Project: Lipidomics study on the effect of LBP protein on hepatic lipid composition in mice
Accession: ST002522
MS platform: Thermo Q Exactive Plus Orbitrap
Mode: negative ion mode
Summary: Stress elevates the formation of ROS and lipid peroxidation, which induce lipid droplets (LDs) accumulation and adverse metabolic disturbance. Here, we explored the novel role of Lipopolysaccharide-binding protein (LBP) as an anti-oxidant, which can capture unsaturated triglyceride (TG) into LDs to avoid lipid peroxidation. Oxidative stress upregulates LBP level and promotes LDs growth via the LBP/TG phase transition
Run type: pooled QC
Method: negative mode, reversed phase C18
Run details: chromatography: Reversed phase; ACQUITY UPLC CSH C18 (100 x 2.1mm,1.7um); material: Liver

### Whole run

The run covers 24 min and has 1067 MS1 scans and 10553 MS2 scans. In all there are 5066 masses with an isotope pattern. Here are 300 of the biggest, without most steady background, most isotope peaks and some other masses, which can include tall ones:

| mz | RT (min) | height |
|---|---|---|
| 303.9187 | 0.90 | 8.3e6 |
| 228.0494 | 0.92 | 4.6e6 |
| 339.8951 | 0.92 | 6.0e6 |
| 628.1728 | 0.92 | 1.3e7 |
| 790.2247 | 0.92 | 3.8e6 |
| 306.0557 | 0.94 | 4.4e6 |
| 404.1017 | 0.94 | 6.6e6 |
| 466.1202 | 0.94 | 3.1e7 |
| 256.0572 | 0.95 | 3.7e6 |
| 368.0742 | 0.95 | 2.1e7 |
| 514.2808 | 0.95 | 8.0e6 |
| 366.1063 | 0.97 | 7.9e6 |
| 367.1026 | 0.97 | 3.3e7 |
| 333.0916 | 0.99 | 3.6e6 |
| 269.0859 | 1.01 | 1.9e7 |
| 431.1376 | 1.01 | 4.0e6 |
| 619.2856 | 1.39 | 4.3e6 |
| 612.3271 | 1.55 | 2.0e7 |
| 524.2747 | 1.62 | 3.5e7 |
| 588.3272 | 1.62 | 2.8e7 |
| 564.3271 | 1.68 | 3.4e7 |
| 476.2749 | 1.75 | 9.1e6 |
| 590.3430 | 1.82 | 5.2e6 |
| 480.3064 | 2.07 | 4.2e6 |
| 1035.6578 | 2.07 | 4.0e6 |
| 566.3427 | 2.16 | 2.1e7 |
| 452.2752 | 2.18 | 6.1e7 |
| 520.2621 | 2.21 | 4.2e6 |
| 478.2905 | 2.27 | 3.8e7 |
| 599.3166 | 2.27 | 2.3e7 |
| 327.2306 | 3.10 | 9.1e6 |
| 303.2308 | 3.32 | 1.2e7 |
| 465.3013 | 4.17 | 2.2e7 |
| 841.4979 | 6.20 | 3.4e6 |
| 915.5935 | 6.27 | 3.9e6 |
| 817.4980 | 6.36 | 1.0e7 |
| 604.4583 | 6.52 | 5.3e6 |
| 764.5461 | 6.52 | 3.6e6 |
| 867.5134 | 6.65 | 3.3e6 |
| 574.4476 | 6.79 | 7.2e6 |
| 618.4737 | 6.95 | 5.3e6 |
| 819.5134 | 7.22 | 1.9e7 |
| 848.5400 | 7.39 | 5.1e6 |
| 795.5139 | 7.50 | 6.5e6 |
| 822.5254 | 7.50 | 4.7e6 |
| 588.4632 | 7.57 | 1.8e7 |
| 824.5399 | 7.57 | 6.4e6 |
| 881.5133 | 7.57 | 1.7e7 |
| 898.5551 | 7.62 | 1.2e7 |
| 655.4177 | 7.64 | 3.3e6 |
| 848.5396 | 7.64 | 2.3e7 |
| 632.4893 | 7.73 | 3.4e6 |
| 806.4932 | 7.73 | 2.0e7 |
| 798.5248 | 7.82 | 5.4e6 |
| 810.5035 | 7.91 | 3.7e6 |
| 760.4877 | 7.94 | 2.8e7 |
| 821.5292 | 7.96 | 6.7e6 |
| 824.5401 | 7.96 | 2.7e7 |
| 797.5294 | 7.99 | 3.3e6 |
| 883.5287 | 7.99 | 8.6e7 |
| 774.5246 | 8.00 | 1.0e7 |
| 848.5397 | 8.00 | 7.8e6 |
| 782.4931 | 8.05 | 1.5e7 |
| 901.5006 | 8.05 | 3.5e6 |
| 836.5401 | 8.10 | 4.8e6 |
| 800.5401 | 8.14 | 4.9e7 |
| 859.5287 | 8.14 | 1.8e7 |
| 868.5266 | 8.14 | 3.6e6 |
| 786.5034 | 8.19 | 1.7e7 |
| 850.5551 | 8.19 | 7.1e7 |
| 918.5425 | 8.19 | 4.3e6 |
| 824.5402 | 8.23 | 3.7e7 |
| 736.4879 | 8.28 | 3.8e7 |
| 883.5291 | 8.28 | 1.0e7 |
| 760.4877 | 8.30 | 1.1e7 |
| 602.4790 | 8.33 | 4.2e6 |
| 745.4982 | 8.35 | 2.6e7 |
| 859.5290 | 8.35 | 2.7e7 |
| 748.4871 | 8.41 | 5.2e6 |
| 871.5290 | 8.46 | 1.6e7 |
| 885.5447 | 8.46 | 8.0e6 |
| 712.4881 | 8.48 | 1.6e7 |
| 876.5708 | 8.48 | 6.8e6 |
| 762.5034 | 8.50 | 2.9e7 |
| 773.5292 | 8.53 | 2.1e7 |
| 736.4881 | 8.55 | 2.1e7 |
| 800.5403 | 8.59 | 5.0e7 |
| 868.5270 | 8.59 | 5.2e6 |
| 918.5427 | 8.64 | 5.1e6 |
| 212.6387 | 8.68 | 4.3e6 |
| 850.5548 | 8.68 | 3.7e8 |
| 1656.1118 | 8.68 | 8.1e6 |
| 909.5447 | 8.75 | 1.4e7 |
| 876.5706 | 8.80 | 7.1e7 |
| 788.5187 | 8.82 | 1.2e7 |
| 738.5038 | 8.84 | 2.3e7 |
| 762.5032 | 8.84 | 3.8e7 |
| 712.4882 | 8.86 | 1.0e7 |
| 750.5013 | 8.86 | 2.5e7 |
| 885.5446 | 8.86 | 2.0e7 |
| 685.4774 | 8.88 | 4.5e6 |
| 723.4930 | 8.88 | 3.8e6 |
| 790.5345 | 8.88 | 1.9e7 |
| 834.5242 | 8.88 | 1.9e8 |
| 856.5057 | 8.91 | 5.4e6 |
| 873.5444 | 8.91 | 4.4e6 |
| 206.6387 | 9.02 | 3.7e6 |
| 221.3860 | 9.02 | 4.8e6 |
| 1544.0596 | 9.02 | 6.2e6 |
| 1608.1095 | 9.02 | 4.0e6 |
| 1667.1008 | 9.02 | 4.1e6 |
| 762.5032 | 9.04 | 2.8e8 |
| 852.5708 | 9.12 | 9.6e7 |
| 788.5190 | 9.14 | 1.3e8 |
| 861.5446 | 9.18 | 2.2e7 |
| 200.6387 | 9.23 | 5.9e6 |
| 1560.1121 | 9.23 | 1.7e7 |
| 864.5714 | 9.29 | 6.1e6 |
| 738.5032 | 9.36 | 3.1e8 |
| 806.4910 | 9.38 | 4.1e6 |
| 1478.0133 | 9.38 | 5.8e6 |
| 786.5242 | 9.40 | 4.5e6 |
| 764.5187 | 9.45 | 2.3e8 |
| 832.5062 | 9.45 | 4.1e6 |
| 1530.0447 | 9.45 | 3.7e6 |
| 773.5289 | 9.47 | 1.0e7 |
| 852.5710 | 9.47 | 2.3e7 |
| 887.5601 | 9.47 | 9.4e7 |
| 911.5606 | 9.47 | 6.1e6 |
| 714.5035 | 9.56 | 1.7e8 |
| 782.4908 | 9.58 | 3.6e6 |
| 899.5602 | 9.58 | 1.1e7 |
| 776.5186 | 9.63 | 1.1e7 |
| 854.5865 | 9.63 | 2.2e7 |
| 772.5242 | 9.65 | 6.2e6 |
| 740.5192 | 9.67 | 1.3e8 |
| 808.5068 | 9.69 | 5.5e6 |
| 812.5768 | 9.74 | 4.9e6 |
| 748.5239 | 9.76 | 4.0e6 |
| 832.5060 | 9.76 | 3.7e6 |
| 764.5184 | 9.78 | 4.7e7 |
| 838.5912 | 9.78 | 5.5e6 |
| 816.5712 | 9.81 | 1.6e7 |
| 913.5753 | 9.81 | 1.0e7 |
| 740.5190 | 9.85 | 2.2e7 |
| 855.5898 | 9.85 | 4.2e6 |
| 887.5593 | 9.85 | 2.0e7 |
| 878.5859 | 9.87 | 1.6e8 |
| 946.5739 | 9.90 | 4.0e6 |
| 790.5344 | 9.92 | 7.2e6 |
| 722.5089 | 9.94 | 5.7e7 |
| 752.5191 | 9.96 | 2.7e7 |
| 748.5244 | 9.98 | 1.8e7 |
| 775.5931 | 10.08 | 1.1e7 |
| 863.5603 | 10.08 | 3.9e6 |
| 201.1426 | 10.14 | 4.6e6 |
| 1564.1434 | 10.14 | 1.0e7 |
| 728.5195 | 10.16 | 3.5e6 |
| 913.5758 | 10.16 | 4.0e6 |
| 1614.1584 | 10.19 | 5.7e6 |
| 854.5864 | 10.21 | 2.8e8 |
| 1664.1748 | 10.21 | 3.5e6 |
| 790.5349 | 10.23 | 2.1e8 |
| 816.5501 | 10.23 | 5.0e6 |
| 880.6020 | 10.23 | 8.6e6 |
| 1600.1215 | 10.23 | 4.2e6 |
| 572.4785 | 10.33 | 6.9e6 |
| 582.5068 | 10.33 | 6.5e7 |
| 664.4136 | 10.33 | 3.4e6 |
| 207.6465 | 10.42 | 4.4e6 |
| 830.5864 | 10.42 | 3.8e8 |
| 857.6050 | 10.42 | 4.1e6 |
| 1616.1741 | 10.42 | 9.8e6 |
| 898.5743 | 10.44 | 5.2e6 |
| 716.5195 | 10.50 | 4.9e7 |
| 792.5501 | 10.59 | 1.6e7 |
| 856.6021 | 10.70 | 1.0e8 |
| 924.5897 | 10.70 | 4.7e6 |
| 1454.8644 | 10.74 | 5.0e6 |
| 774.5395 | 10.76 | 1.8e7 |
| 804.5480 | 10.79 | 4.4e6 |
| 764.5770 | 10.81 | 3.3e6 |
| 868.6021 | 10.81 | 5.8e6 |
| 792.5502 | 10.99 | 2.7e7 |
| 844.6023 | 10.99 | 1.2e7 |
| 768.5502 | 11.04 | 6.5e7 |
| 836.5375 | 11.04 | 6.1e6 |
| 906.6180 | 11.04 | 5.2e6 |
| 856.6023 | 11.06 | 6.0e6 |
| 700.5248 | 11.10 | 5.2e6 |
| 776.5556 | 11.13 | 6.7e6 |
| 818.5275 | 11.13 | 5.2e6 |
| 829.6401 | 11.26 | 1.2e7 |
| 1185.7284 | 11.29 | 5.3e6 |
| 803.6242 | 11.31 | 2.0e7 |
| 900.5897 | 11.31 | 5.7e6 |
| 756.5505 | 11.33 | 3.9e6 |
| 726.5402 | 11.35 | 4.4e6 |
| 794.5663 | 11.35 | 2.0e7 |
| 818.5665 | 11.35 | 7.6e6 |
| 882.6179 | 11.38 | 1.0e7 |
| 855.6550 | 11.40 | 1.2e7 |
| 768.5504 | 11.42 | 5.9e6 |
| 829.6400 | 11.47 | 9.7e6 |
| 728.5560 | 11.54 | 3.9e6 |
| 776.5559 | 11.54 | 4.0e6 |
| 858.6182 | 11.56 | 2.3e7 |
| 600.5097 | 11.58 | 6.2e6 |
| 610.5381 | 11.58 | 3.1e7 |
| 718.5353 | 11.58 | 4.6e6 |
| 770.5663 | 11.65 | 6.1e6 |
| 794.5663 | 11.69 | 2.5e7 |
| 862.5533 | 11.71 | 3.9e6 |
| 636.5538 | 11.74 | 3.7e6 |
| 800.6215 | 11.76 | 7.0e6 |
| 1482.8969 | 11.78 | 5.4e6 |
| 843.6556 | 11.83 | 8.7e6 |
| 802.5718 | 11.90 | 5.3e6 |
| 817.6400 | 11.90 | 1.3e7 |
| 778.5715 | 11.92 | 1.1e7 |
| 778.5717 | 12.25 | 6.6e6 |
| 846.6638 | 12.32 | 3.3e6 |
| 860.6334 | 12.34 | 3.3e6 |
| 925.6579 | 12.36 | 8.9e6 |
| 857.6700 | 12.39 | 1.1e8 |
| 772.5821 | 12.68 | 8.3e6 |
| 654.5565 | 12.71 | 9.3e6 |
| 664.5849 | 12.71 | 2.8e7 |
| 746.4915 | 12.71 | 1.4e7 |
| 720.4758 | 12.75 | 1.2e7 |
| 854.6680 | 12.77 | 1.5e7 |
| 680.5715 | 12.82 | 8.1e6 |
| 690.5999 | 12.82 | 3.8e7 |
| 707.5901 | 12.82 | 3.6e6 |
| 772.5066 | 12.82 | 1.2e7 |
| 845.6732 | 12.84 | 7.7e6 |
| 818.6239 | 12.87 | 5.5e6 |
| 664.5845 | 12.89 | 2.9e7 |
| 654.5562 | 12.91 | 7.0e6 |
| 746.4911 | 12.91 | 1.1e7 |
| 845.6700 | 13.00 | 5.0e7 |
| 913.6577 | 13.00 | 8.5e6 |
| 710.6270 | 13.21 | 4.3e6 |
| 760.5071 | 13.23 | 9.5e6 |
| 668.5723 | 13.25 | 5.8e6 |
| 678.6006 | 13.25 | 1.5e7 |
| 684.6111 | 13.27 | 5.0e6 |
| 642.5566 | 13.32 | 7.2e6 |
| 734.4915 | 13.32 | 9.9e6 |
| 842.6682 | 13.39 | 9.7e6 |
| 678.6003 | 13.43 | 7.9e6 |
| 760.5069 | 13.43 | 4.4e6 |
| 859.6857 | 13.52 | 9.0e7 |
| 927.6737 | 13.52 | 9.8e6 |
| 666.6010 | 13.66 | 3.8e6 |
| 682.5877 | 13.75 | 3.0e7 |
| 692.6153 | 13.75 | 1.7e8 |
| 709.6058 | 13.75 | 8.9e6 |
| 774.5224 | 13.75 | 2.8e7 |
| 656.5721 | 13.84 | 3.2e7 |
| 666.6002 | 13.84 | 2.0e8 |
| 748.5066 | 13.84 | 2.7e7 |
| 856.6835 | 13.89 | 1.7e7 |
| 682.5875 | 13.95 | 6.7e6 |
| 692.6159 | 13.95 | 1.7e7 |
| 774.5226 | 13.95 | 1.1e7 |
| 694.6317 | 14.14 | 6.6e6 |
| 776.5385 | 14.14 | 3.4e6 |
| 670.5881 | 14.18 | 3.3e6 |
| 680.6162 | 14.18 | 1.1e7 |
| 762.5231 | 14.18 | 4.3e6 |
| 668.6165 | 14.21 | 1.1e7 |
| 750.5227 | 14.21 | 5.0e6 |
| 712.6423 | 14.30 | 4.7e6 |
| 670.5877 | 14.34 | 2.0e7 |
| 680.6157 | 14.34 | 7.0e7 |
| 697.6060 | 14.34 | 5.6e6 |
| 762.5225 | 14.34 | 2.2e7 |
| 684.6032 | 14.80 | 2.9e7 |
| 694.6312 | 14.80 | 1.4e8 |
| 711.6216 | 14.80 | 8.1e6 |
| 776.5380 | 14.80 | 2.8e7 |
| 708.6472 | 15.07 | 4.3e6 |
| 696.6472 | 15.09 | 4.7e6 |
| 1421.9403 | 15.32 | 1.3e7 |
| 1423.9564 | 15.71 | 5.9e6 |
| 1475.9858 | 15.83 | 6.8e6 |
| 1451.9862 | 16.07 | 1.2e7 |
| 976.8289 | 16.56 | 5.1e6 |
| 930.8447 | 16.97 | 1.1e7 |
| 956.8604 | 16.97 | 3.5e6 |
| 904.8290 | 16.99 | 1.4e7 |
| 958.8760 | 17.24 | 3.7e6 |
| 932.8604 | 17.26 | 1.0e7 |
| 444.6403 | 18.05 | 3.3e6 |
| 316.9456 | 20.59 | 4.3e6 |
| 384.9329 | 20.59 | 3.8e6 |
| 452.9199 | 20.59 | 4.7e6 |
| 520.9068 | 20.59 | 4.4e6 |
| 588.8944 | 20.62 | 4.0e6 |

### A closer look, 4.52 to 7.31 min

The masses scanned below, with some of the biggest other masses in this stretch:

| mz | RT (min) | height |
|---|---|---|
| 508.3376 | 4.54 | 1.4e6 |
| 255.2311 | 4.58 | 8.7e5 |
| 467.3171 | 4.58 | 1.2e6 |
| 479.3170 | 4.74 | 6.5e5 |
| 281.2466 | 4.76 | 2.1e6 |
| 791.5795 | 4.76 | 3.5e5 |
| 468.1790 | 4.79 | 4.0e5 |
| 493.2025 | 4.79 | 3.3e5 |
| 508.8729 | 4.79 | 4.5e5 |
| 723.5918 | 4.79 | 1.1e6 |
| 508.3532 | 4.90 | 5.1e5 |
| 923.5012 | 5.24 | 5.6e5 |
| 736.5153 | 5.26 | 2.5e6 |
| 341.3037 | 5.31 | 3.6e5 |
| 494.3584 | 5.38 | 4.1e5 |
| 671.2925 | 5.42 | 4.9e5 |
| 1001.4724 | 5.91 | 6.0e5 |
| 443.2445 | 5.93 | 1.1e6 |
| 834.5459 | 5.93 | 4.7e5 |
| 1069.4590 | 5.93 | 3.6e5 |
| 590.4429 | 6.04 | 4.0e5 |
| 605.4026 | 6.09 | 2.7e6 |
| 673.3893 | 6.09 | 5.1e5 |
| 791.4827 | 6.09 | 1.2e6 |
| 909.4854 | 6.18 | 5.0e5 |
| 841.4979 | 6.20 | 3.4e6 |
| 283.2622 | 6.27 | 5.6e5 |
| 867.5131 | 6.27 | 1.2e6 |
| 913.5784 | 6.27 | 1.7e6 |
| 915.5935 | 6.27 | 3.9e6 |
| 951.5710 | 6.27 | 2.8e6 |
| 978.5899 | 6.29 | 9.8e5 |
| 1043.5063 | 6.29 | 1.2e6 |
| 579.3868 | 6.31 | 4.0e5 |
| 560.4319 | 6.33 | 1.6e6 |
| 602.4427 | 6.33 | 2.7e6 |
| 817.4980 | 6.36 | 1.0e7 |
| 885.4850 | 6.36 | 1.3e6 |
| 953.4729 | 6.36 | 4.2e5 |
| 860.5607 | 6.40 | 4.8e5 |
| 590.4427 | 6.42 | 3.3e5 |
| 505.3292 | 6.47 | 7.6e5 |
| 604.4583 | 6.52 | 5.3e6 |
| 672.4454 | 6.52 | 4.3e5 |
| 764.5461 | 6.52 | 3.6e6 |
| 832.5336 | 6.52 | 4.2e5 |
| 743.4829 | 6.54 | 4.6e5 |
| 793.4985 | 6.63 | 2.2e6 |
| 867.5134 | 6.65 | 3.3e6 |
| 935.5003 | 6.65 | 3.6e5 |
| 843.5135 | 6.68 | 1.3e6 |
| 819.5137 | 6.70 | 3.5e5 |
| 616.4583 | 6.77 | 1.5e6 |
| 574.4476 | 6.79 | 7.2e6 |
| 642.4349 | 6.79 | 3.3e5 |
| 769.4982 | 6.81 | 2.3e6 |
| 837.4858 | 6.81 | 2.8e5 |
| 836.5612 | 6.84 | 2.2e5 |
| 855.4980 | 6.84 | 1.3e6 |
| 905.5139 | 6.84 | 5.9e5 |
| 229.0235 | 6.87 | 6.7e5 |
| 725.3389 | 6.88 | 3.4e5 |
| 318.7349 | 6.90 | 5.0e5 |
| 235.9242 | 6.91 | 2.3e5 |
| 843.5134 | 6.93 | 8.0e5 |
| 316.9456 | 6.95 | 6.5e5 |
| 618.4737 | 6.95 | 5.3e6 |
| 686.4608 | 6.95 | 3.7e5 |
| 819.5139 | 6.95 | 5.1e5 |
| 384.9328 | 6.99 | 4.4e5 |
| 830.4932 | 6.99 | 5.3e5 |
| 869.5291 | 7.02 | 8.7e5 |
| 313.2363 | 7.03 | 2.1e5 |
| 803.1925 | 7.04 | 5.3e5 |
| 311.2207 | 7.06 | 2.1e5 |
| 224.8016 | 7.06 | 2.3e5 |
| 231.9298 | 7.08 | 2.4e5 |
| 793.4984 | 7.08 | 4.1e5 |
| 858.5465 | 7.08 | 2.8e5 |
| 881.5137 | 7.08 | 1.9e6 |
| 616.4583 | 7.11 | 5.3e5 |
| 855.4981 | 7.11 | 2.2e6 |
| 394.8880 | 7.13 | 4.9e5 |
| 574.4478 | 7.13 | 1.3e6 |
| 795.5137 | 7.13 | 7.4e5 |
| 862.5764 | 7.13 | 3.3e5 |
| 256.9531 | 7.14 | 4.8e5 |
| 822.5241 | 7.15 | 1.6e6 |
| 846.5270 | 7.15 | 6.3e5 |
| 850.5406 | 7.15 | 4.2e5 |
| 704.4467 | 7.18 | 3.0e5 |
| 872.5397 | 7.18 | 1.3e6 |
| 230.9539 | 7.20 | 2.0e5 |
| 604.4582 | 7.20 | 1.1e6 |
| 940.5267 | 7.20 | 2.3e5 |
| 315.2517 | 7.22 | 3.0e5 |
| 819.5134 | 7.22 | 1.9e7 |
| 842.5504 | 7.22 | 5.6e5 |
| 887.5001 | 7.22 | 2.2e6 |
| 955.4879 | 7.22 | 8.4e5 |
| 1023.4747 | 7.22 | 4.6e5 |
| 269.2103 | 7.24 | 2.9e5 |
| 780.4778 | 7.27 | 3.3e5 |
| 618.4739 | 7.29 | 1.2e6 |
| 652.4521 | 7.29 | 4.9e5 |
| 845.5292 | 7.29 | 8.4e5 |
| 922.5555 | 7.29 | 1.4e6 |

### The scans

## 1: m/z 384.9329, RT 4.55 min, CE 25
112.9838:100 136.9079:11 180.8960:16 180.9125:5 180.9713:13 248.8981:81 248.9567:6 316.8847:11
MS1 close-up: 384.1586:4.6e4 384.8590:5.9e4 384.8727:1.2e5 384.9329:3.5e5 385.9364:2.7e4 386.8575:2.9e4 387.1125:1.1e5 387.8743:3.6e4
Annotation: Likely inorganic or metal-containing ion.

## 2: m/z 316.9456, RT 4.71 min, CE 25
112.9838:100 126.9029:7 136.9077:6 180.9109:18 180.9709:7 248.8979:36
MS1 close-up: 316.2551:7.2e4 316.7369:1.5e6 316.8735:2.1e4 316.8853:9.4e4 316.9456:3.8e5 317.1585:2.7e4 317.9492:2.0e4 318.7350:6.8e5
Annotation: Likely inorganic or metal-containing ion. The spectrum may be mixed.

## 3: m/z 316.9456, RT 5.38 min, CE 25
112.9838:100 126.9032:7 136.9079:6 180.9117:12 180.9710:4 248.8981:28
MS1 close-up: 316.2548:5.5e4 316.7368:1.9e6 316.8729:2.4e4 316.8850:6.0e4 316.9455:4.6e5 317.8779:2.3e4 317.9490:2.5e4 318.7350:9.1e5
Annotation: Likely inorganic or metal-containing ion. The spectrum may be mixed.

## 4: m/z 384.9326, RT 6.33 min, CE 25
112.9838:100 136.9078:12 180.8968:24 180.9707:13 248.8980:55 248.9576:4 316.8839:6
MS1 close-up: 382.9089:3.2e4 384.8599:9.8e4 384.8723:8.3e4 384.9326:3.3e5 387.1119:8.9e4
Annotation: Likely inorganic or metal-containing ion.

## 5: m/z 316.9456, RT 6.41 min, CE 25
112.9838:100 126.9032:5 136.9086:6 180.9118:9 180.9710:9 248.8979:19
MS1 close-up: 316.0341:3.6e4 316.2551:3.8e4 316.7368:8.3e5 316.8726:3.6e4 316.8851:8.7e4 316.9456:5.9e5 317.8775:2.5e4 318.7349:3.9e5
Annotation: Likely inorganic or metal-containing ion. The spectrum may be mixed.

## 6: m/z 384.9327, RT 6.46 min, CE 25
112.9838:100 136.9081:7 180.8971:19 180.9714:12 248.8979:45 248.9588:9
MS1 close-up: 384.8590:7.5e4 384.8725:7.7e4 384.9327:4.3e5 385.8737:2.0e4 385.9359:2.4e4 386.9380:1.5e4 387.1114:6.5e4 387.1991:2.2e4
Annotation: Likely inorganic or metal-containing ion.

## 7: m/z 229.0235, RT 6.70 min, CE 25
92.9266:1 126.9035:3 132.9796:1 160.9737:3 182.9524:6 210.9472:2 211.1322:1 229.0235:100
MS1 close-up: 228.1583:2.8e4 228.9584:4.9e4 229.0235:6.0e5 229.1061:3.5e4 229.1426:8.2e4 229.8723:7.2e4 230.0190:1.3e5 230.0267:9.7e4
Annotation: Likely inorganic or metal-containing ion.

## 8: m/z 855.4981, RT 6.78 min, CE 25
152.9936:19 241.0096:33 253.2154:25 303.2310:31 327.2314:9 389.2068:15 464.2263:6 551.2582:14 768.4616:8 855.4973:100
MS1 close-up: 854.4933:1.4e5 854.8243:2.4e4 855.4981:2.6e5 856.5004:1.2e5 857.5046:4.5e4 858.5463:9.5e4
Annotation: phosphatidylinositol; PI 16:1_20:4; C45H77O13P; [M-H]-. Double-bond positions are not determined.
Peaks: 855.4973: C45H76O13P- (precursor); 551.2582: C25H44O11P-; 389.2068: C19H34O6P-; 327.2314: C22H31O2-; 303.2310: C20H31O2-; 253.2154: C16H29O2-; 241.0096: C6H10O8P-

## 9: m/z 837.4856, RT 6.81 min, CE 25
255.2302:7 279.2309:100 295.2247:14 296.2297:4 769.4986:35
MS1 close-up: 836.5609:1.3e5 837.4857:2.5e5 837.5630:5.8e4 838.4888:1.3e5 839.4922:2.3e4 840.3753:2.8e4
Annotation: Tentative composition C43H75NaO12P-.
Peaks: 769.4986: C42H74O10P- (CHNaO2 lost); 295.2247: C18H31O3-; 279.2309: C18H31O2-; 255.2302: C16H31O2-

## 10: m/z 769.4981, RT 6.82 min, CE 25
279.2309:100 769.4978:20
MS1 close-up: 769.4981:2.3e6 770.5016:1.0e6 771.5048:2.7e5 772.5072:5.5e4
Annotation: Likely formula C42H75O10P ([M-H]-, ion C42H74O10P-). Class: Glycerophospholipids.
Peaks: 769.4978: C42H74O10P- (precursor); 279.2309: C18H31O2-

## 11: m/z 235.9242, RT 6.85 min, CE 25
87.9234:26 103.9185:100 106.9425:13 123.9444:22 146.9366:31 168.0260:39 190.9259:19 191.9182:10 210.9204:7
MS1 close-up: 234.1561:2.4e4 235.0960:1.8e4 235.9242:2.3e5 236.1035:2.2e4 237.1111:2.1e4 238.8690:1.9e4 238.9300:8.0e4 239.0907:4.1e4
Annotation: Likely inorganic or metal-containing ion.

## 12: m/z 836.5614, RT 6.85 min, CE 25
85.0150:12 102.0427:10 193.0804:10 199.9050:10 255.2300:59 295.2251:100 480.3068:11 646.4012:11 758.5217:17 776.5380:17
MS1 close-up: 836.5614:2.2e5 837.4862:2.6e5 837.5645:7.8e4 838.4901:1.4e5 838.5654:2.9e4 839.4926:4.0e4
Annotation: Likely formula C42H82NO10P ([M+HCOO]-, ion C43H83NO12P-).
Peaks: 776.5380: C41H79NO10P- (C2H4O2 lost); 480.3068: C23H47NO7P-; 295.2251: C18H31O3-

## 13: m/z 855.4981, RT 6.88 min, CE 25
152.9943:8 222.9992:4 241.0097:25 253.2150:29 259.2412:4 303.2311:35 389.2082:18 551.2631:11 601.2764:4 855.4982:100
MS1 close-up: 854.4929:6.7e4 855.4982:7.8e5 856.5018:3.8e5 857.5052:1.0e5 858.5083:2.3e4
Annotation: phosphatidylinositol; PI 16:1_20:4; C45H77O13P; [M-H]-.
Peaks: 855.4982: C45H76O13P- (precursor); 389.2082: C26H29O3-; 303.2311: C20H31O2-; 259.2412: C19H31-; 253.2150: C16H29O2-; 241.0097: C6H10O8P-; 222.9992: C6H8O7P-; 152.9943: C3H6O5P-

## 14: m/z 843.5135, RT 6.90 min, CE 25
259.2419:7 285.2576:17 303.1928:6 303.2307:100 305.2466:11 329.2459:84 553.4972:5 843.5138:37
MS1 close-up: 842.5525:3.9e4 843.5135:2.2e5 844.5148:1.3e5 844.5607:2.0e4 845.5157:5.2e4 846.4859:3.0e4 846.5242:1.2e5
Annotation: Composition C48H76O10P-; not identified further.
Peaks: 843.5138: C48H76O10P- (precursor); 329.2459: C22H33O2-; 305.2466: C20H33O2-; 303.2307: C20H31O2-; 259.2419: C19H31-

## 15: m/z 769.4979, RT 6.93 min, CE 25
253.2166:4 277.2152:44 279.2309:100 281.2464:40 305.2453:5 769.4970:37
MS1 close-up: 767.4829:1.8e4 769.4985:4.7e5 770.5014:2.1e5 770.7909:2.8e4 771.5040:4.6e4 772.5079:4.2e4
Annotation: [M-H]- of PG 36:4, C42H75O10P (rule-based lipid annotation).
Peaks: 769.4970: C42H74O10P- (precursor); 305.2453: C20H33O2-; 281.2464: C18H33O2-; 279.2309: C18H31O2-; 277.2152: C18H29O2-

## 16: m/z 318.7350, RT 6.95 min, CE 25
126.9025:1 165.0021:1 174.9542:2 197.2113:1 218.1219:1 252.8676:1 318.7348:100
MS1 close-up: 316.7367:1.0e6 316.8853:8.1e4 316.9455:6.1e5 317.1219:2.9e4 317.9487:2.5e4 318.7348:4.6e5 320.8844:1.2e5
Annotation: Likely inorganic or metal-containing ion. This scan alone may not settle the call.

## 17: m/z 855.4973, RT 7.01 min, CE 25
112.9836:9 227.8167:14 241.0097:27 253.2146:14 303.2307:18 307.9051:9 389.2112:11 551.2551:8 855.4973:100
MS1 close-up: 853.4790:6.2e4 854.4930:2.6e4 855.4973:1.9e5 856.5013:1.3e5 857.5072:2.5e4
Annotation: The fragments point to phosphatidylinositol: PI 16:1_20:4, C45H77O13P, [M-H]-. Double-bond positions are not determined.
Peaks: 855.4973: C45H76O13P- (precursor); 303.2307: C20H31O2-; 253.2146: C16H29O2-; 241.0097: C6H10O8P-

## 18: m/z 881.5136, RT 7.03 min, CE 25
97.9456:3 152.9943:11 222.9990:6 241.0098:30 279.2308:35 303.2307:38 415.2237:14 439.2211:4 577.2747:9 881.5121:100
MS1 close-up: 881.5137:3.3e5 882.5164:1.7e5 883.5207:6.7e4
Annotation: Fragments are those of a phosphatidylinositol. Mass fits PI 18:2_20:4, C47H79O13P, as [M-H]-.
Peaks: 881.5121: C47H78O13P- (precursor); 577.2747: C27H46O11P-; 439.2211: C23H36O6P-; 415.2237: C28H31O3-; 303.2307: C20H31O2-; 279.2308: C18H31O2-; 241.0098: C6H10O8P-; 222.9990: C6H8O7P-; 152.9943: C3H6O5P-

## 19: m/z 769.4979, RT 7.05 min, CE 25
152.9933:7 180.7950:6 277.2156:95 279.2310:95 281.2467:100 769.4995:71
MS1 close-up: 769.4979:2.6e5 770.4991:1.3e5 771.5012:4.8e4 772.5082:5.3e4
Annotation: PG 36:4, C42H75O10P, [M-H]-; phosphatidylglycerol (or its isomer BMP) by its class-specific fragments.
Peaks: 769.4995: C42H74O10P- (precursor); 281.2467: C18H33O2-; 279.2310: C18H31O2-; 277.2156: C18H29O2-

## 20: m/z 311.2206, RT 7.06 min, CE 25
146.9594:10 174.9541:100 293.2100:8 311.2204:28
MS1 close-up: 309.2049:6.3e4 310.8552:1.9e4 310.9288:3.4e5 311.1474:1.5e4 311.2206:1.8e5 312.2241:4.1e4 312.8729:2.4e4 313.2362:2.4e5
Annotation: Tentative composition C18H31O4-. May be an in-source fragment. Much of the strong signal is not assigned to this ion. The spectrum may be mixed.

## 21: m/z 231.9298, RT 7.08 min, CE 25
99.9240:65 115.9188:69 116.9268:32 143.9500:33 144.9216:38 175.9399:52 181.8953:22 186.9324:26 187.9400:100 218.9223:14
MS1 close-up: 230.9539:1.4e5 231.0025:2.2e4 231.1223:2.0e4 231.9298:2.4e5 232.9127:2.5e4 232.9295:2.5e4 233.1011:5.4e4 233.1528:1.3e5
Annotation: Likely inorganic or metal-containing ion.

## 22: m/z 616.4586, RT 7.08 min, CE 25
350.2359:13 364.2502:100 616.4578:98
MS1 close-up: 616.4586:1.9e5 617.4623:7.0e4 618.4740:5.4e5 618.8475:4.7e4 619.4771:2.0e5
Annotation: Composition C34H66NO6S-; not identified further. Class: Fatty Acyls.
Peaks: 616.4578: C34H66NO6S- (precursor); 364.2502: C18H38NO4S-
Possible structures for C34H67NO6S [M-H]- (probability): CCCCCCCCCCCCCC=CC(O)C(CS(=O)(=O)O)NC(=O)C(O)CCCCCCCCCCCCCC 0.09; CCCCCCCCC=CCCCCC(O)C(=O)NC(CS(=O)(=O)O)C(O)CCCCCCCCCCCCCCC 0.07; Flavocristamide A, CC(C)CCCCCCCCCC=CC(O)C(CS(=O)(=O)O)NC(=O)CC(O)CCCCCCCCCCCC(C)C 0.03; none of these 0.81

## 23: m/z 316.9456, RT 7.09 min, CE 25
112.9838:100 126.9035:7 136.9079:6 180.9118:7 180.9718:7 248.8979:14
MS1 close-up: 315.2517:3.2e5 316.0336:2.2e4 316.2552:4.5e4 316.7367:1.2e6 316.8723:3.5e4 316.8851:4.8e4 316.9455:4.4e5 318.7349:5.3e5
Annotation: Likely inorganic or metal-containing ion. The spectrum may be mixed.

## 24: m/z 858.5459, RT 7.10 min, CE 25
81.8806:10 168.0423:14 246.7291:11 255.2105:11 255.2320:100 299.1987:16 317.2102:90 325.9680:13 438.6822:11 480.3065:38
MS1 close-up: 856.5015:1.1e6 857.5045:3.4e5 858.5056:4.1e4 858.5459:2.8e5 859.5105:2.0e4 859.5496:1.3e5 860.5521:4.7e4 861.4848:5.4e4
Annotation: A weak lead: PC 36:4;O2, C44H80NO10P, [M+HCOO]-.
Peaks: 480.3065: C23H47NO7P-; 317.2102: C20H29O3-; 299.1987: C20H27O2-; 255.2320: C16H31O2-; 255.2105: C19H27-; 168.0423: C4H11NO4P-

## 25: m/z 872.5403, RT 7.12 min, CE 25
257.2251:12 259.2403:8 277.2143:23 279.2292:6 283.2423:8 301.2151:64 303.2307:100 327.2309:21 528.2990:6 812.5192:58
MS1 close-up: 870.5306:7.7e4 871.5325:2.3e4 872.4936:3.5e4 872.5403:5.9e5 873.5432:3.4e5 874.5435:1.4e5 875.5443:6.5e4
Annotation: Fragments are those of a phosphatidylcholine. Mass fits PC 40:9, C48H78NO8P, as [M+HCOO]-. Only the total of carbons and double bonds is known.
Peaks: 812.5192: C47H75NO8P- (C2H4O2 lost); 327.2309: C22H31O2-; 303.2307: C20H31O2-; 301.2151: C20H29O2-; 277.2143: C18H29O2-; 259.2403: C19H31-; 257.2251: C19H29-

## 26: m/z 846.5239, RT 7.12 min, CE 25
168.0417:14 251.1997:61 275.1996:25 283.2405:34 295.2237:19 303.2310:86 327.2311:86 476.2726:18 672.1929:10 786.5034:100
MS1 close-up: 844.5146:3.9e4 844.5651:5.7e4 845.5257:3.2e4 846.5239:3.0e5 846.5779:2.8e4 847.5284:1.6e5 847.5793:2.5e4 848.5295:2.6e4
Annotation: [M+HCOO]- of PC 38:8, C46H76NO8P (rule-based lipid annotation).
Peaks: 786.5034: C45H73NO8P- (C2H4O2 lost); 327.2311: C22H31O2-; 303.2310: C20H31O2-; 283.2405: C21H31-; 275.1996: C18H27O2-; 251.1997: C16H27O2-; 168.0417: C4H11NO4P-

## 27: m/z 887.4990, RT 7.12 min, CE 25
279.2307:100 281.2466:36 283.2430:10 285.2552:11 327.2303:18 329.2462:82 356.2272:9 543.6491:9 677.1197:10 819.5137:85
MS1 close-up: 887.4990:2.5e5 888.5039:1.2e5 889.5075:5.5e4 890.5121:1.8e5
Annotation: Tentative composition C47H77NaO12P-.
Peaks: 819.5137: C46H76O10P- (CHNaO2 lost); 329.2462: C22H33O2-; 327.2303: C22H31O2-; 281.2466: C18H33O2-; 279.2307: C18H31O2-

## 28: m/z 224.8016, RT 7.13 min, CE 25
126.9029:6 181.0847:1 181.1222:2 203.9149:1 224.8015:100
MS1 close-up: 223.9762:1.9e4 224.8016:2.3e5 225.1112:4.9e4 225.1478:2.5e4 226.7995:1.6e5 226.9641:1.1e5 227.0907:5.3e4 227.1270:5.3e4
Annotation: Likely inorganic or metal-containing ion. This scan alone may not settle the call.

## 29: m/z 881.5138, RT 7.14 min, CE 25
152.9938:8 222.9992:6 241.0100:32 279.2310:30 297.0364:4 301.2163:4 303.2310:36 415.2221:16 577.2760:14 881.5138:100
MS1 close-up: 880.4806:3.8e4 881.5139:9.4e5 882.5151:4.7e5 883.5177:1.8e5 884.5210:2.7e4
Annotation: [M-H]- of PI 18:2_20:4, C47H79O13P (rule-based lipid annotation). Double-bond positions are not determined.
Peaks: 881.5138: C47H78O13P- (precursor); 415.2221: C21H36O6P-; 303.2310: C20H31O2-; 297.0364: C9H14O9P-; 279.2310: C18H31O2-; 241.0100: C6H10O8P-; 222.9992: C6H8O7P-; 152.9938: C3H6O5P-

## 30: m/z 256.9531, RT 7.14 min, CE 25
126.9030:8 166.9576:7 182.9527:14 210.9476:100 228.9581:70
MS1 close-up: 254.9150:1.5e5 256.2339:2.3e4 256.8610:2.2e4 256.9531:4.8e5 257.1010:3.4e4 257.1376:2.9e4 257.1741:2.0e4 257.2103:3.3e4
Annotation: Likely inorganic or metal-containing ion.

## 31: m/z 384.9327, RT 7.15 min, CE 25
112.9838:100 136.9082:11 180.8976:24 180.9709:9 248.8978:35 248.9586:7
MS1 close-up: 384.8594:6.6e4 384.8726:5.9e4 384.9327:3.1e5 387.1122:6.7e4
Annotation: Likely inorganic or metal-containing ion.

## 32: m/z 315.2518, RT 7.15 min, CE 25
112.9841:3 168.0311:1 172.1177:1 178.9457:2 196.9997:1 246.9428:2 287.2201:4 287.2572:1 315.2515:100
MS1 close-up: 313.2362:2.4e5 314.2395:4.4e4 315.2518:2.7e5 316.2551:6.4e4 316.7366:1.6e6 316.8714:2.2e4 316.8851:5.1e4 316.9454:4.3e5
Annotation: Composition C18H35O4-; not identified further. This scan alone may not settle the call.

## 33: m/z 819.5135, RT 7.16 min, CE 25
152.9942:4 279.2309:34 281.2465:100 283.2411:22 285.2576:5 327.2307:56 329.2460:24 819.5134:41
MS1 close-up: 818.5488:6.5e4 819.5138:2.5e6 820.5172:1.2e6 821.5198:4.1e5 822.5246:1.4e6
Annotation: Fragments are those of a phosphatidylglycerol (or its isomer BMP). Mass fits PG 40:7, C46H77O10P, as [M-H]-.
Peaks: 819.5134: C46H76O10P- (precursor); 329.2460: C22H33O2-; 327.2307: C22H31O2-; 285.2576: C21H33-; 283.2411: C21H31-; 281.2465: C18H33O2-; 279.2309: C18H31O2-; 152.9942: C3H6O5P-

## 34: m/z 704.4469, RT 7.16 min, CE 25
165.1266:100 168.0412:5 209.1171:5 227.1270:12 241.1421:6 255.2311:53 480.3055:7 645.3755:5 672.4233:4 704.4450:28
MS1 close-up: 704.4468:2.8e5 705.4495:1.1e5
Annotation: Likely the lipid PC 28:2;O2 (C36H68NO10P, [M-H]-).
Peaks: 704.4450: C36H67NO10P- (precursor); 480.3055: C23H47NO7P-; 255.2311: C16H31O2-; 241.1421: C13H21O4-; 227.1270: C12H19O4-; 209.1171: C12H17O3-; 168.0412: C4H11NO4P-; 165.1266: C11H17O-

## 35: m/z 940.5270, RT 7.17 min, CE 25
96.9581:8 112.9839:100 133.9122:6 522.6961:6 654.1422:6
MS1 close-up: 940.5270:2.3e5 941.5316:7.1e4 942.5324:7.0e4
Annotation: Comes out with scan 25, and the two masses fit one molecule, C48H78NO8P, as [M+HCOO]- there and [M+HCOO+HCOONa]- here. So this ion is probably C50H80NNaO12P-.
Peaks: 112.9839: C2H2NaO4-

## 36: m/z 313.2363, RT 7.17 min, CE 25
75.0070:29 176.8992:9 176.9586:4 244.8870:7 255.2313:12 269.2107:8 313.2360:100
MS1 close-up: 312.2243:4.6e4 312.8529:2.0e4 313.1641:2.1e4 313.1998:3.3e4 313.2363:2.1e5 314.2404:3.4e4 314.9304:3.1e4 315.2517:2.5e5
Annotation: Tentative composition C18H33O4-.

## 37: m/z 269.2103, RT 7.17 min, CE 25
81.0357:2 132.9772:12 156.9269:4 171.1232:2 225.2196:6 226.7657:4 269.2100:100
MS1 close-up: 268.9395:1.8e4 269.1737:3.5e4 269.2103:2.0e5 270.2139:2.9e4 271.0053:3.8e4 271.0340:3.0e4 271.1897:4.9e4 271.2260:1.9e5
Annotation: Composition C16H29O3-; not identified further. This scan alone may not settle the call.

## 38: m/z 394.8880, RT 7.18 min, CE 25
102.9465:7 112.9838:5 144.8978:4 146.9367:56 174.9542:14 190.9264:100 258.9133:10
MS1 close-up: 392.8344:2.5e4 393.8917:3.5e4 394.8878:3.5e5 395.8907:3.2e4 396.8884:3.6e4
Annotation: Likely inorganic or metal-containing ion.

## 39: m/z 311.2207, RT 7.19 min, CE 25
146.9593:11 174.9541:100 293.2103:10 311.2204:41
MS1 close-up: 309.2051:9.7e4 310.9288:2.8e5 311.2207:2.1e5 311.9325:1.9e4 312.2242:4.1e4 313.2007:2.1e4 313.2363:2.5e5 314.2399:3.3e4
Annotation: Tentative composition C18H31O4-. Much of the strong signal is not assigned to this ion. The spectrum may be mixed.

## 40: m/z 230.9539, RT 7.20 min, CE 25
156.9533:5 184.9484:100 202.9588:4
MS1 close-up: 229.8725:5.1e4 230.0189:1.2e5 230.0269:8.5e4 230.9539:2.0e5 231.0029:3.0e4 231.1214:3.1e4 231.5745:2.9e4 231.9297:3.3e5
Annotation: Likely inorganic or metal-containing ion.

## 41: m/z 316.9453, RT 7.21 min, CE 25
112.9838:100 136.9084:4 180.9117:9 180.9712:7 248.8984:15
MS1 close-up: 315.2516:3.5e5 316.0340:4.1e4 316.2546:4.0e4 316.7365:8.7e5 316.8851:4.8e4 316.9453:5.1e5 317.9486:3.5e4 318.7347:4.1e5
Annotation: Likely inorganic or metal-containing ion. The spectrum may be mixed.

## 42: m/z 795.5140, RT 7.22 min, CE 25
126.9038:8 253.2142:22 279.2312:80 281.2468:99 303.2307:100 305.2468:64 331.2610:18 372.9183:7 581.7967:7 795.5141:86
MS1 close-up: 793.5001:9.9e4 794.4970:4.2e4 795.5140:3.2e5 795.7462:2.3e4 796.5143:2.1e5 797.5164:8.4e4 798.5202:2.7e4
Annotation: Tentative composition C44H76O10P-.
Peaks: 795.5141: C44H76O10P- (precursor); 331.2610: C22H35O2-; 305.2468: C20H33O2-; 303.2307: C20H31O2-; 281.2468: C18H33O2-; 279.2312: C18H31O2-

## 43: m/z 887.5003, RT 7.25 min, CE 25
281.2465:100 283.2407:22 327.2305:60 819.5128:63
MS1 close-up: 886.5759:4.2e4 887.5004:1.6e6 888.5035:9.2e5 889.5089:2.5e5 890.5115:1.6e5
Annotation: Comes out with scan 33, and together they fit one molecule, C46H77O10P, as [M-H]- there and [M-H+HCOONa]- here. The ion is then C47H77NaO12P-.
Peaks: 819.5128: C46H76O10P- (CHNaO2 lost); 327.2305: C22H31O2-; 283.2407: C21H31-; 281.2465: C18H33O2-

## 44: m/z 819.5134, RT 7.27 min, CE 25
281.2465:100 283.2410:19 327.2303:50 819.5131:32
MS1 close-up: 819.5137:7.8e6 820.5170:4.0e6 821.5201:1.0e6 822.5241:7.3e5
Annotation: phosphatidylglycerol (or its isomer BMP); PG 18:1_22:6; C46H77O10P; [M-H]-.
Peaks: 819.5131: C46H76O10P- (precursor); 327.2303: C22H31O2-; 283.2410: C21H31-; 281.2465: C18H33O2-

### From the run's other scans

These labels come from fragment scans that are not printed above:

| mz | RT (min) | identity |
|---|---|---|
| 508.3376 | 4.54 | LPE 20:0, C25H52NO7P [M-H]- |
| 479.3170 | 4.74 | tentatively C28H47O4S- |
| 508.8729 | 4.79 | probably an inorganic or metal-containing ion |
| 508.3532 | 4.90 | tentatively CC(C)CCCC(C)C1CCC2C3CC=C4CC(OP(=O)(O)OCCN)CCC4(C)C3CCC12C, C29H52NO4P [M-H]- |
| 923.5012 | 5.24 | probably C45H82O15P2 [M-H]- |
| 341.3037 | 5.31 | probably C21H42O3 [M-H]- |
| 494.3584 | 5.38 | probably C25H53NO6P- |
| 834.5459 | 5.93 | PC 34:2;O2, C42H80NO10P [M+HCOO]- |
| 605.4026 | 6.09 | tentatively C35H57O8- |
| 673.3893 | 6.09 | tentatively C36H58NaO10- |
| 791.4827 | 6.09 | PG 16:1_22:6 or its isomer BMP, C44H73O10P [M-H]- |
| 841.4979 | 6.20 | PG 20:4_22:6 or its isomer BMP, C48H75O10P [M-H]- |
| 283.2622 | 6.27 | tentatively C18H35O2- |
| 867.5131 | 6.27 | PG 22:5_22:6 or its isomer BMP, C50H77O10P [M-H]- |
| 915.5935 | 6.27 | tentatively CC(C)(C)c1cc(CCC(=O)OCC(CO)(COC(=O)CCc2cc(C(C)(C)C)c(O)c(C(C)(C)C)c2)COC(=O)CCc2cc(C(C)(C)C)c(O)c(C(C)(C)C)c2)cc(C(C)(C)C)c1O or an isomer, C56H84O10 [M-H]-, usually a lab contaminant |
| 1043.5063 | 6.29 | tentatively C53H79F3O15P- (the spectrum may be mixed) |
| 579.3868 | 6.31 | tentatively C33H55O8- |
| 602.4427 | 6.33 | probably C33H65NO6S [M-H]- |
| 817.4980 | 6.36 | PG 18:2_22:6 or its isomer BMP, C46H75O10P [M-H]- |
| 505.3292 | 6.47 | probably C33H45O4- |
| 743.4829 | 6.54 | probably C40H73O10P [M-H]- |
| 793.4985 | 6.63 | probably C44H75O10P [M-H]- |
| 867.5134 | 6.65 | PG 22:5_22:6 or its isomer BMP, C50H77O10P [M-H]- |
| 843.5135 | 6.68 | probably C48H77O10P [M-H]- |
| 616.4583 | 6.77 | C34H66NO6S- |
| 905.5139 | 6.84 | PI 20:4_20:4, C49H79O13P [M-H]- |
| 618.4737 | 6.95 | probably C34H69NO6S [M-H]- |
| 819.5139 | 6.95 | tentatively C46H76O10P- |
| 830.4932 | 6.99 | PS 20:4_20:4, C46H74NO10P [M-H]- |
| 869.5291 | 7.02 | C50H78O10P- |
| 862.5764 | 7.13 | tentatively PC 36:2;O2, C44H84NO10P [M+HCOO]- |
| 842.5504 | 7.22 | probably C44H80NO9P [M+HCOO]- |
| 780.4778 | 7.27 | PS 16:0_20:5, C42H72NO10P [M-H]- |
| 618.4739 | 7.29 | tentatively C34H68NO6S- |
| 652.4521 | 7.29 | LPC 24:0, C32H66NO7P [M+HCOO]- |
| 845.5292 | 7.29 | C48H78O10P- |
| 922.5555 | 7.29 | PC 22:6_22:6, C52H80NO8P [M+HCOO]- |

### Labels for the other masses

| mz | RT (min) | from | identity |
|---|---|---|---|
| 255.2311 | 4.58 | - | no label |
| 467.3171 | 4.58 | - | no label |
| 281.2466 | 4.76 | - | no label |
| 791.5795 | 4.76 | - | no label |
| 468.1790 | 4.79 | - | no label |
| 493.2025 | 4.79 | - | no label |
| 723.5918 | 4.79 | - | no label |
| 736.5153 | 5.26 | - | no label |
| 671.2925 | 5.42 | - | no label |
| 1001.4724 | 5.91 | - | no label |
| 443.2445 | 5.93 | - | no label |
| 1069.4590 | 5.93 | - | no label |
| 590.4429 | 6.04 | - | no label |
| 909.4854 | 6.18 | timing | probably [M-H+HCOONa]- of the molecule that gives 841.4979 (PG 20:4_22:6 or its isomer BMP) |
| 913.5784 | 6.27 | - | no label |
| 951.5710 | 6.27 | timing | probably [M+Cl]- of the molecule that gives 915.5935 (C56H84O10), usually a lab contaminant |
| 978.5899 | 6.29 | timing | probably [M+NO3]- of the molecule that gives 915.5935 (C56H84O10), usually a lab contaminant |
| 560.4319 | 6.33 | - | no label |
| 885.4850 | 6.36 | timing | probably [M-H+HCOONa]- of the molecule that gives 817.4980 (PG 18:2_22:6 or its isomer BMP) |
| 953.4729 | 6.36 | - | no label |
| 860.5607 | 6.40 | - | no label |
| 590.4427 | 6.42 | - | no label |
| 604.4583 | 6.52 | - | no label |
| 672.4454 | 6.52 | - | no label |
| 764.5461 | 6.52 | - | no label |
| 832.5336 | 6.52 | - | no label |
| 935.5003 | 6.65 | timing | probably [M-H+HCOONa]- of the molecule that gives 867.5134 (PG 22:5_22:6 or its isomer BMP) |
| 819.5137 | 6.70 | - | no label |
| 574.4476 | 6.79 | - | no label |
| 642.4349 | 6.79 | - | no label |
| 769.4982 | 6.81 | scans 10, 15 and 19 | PG 36:4 or its isomer BMP, C42H75O10P [M-H]- |
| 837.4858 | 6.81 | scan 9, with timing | probably [M-H+HCOONa]- of the molecule that gives 769.4982 (PG 36:4 or its isomer BMP) |
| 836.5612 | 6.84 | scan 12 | probably C42H82NO10P [M+HCOO]- |
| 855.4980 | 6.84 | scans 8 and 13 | PI 16:1_20:4, C45H77O13P [M-H]- |
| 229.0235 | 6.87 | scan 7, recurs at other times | probably an inorganic or metal-containing ion (perhaps background, or a peak's tail) |
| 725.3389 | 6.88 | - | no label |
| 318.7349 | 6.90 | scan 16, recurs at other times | probably an inorganic or metal-containing ion (perhaps background, or a peak's tail) |
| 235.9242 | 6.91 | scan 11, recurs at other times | probably an inorganic or metal-containing ion (perhaps background, or a peak's tail) |
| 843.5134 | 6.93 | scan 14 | C48H76O10P- |
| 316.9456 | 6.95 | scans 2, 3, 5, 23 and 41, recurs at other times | probably an inorganic or metal-containing ion (perhaps background, or a peak's tail) |
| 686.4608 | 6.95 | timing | probably [M-H+HCOONa]- of the molecule that gives 618.4737 (C34H69NO6S) |
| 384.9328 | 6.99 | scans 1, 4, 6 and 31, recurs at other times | probably an inorganic or metal-containing ion (perhaps background, or a peak's tail) |
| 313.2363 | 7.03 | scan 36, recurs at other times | tentatively C18H33O4- (perhaps background, or a peak's tail) |
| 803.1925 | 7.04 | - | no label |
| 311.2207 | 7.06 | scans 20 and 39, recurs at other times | tentatively C18H31O4- (the spectrum may be mixed) (perhaps background, or a peak's tail) |
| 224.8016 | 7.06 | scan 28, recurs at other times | probably an inorganic or metal-containing ion (perhaps background, or a peak's tail) |
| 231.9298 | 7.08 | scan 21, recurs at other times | probably an inorganic or metal-containing ion (perhaps background, or a peak's tail) |
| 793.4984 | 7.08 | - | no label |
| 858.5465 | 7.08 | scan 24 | tentatively PC 36:4;O2, C44H80NO10P [M+HCOO]- |
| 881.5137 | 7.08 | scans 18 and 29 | PI 18:2_20:4, C47H79O13P [M-H]- |
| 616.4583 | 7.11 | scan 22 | C34H66NO6S- |
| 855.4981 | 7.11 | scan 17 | PI 16:1_20:4, C45H77O13P [M-H]- |
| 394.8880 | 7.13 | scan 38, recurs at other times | probably an inorganic or metal-containing ion (perhaps background, or a peak's tail) |
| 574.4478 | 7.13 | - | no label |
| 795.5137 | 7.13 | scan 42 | tentatively C44H76O10P- |
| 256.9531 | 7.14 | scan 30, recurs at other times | probably an inorganic or metal-containing ion (perhaps background, or a peak's tail) |
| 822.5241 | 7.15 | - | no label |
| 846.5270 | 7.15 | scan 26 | PC 38:8, C46H76NO8P [M+HCOO]- |
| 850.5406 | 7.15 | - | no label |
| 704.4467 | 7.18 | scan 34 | likely PC 28:2;O2, C36H68NO10P [M-H]- |
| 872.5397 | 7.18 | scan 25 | PC 40:9, C48H78NO8P [M+HCOO]- |
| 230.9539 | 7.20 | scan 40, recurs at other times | probably an inorganic or metal-containing ion (perhaps background, or a peak's tail) |
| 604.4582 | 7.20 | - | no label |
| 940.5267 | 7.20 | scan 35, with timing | probably [M+HCOO+HCOONa]- of the molecule that gives 872.5397 (PC 40:9) |
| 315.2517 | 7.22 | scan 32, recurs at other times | probably C18H35O4- (perhaps background, or a peak's tail) |
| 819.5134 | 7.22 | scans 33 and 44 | PG 40:7 or its isomer BMP, C46H77O10P [M-H]- |
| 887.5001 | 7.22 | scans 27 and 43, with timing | probably [M-H+HCOONa]- of the molecule that gives 819.5134 (PG 40:7 or its isomer BMP) |
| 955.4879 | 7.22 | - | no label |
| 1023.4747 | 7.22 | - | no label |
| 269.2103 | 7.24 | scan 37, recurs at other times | probably C16H29O3- (perhaps background, or a peak's tail) |

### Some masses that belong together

- At 6.20 min, 2 masses probably come from one molecule, PG 20:4_22:6 or its isomer BMP (C48H75O10P): 841.4979 [M-H]- and 909.4854 [M-H+HCOONa]-.
- At 6.27 min, 3 masses probably come from one molecule, tentatively CC(C)(C)c1cc(CCC(=O)OCC(CO)(COC(=O)CCc2cc(C(C)(C)C)c(O)c(C(C)(C)C)c2)COC(=O)CCc2cc(C(C)(C)C)c(O)c(C(C)(C)C)c2)cc(C(C)(C)C)c1O or an isomer (C56H84O10), usually a lab contaminant: 915.5935 [M-H]-, 951.5710 [M+Cl]- and 978.5899 [M+NO3]-.
- At 6.36 min, 2 masses probably come from one molecule, PG 18:2_22:6 or its isomer BMP (C46H75O10P): 817.4980 [M-H]- and 885.4850 [M-H+HCOONa]-.
- At 6.65 min, 2 masses probably come from one molecule, PG 22:5_22:6 or its isomer BMP (C50H77O10P): 867.5134 [M-H]- and 935.5003 [M-H+HCOONa]-.
- At 6.81 min, 2 masses probably come from one molecule, PG 36:4 or its isomer BMP (C42H75O10P): 769.4982 [M-H]- and 837.4858 [M-H+HCOONa]-.
- At 6.95 min, 2 masses probably come from one molecule, C34H69NO6S: 618.4737 [M-H]- and 686.4608 [M-H+HCOONa]-.
- At 7.18 min, 2 masses probably come from one molecule, PC 40:9 (C48H78NO8P): 872.5397 [M+HCOO]- and 940.5267 [M+HCOO+HCOONa]-.
- At 7.22 min, 2 masses probably come from one molecule, PG 40:7 or its isomer BMP (C46H77O10P): 819.5134 [M-H]- and 887.5001 [M-H+HCOONa]-.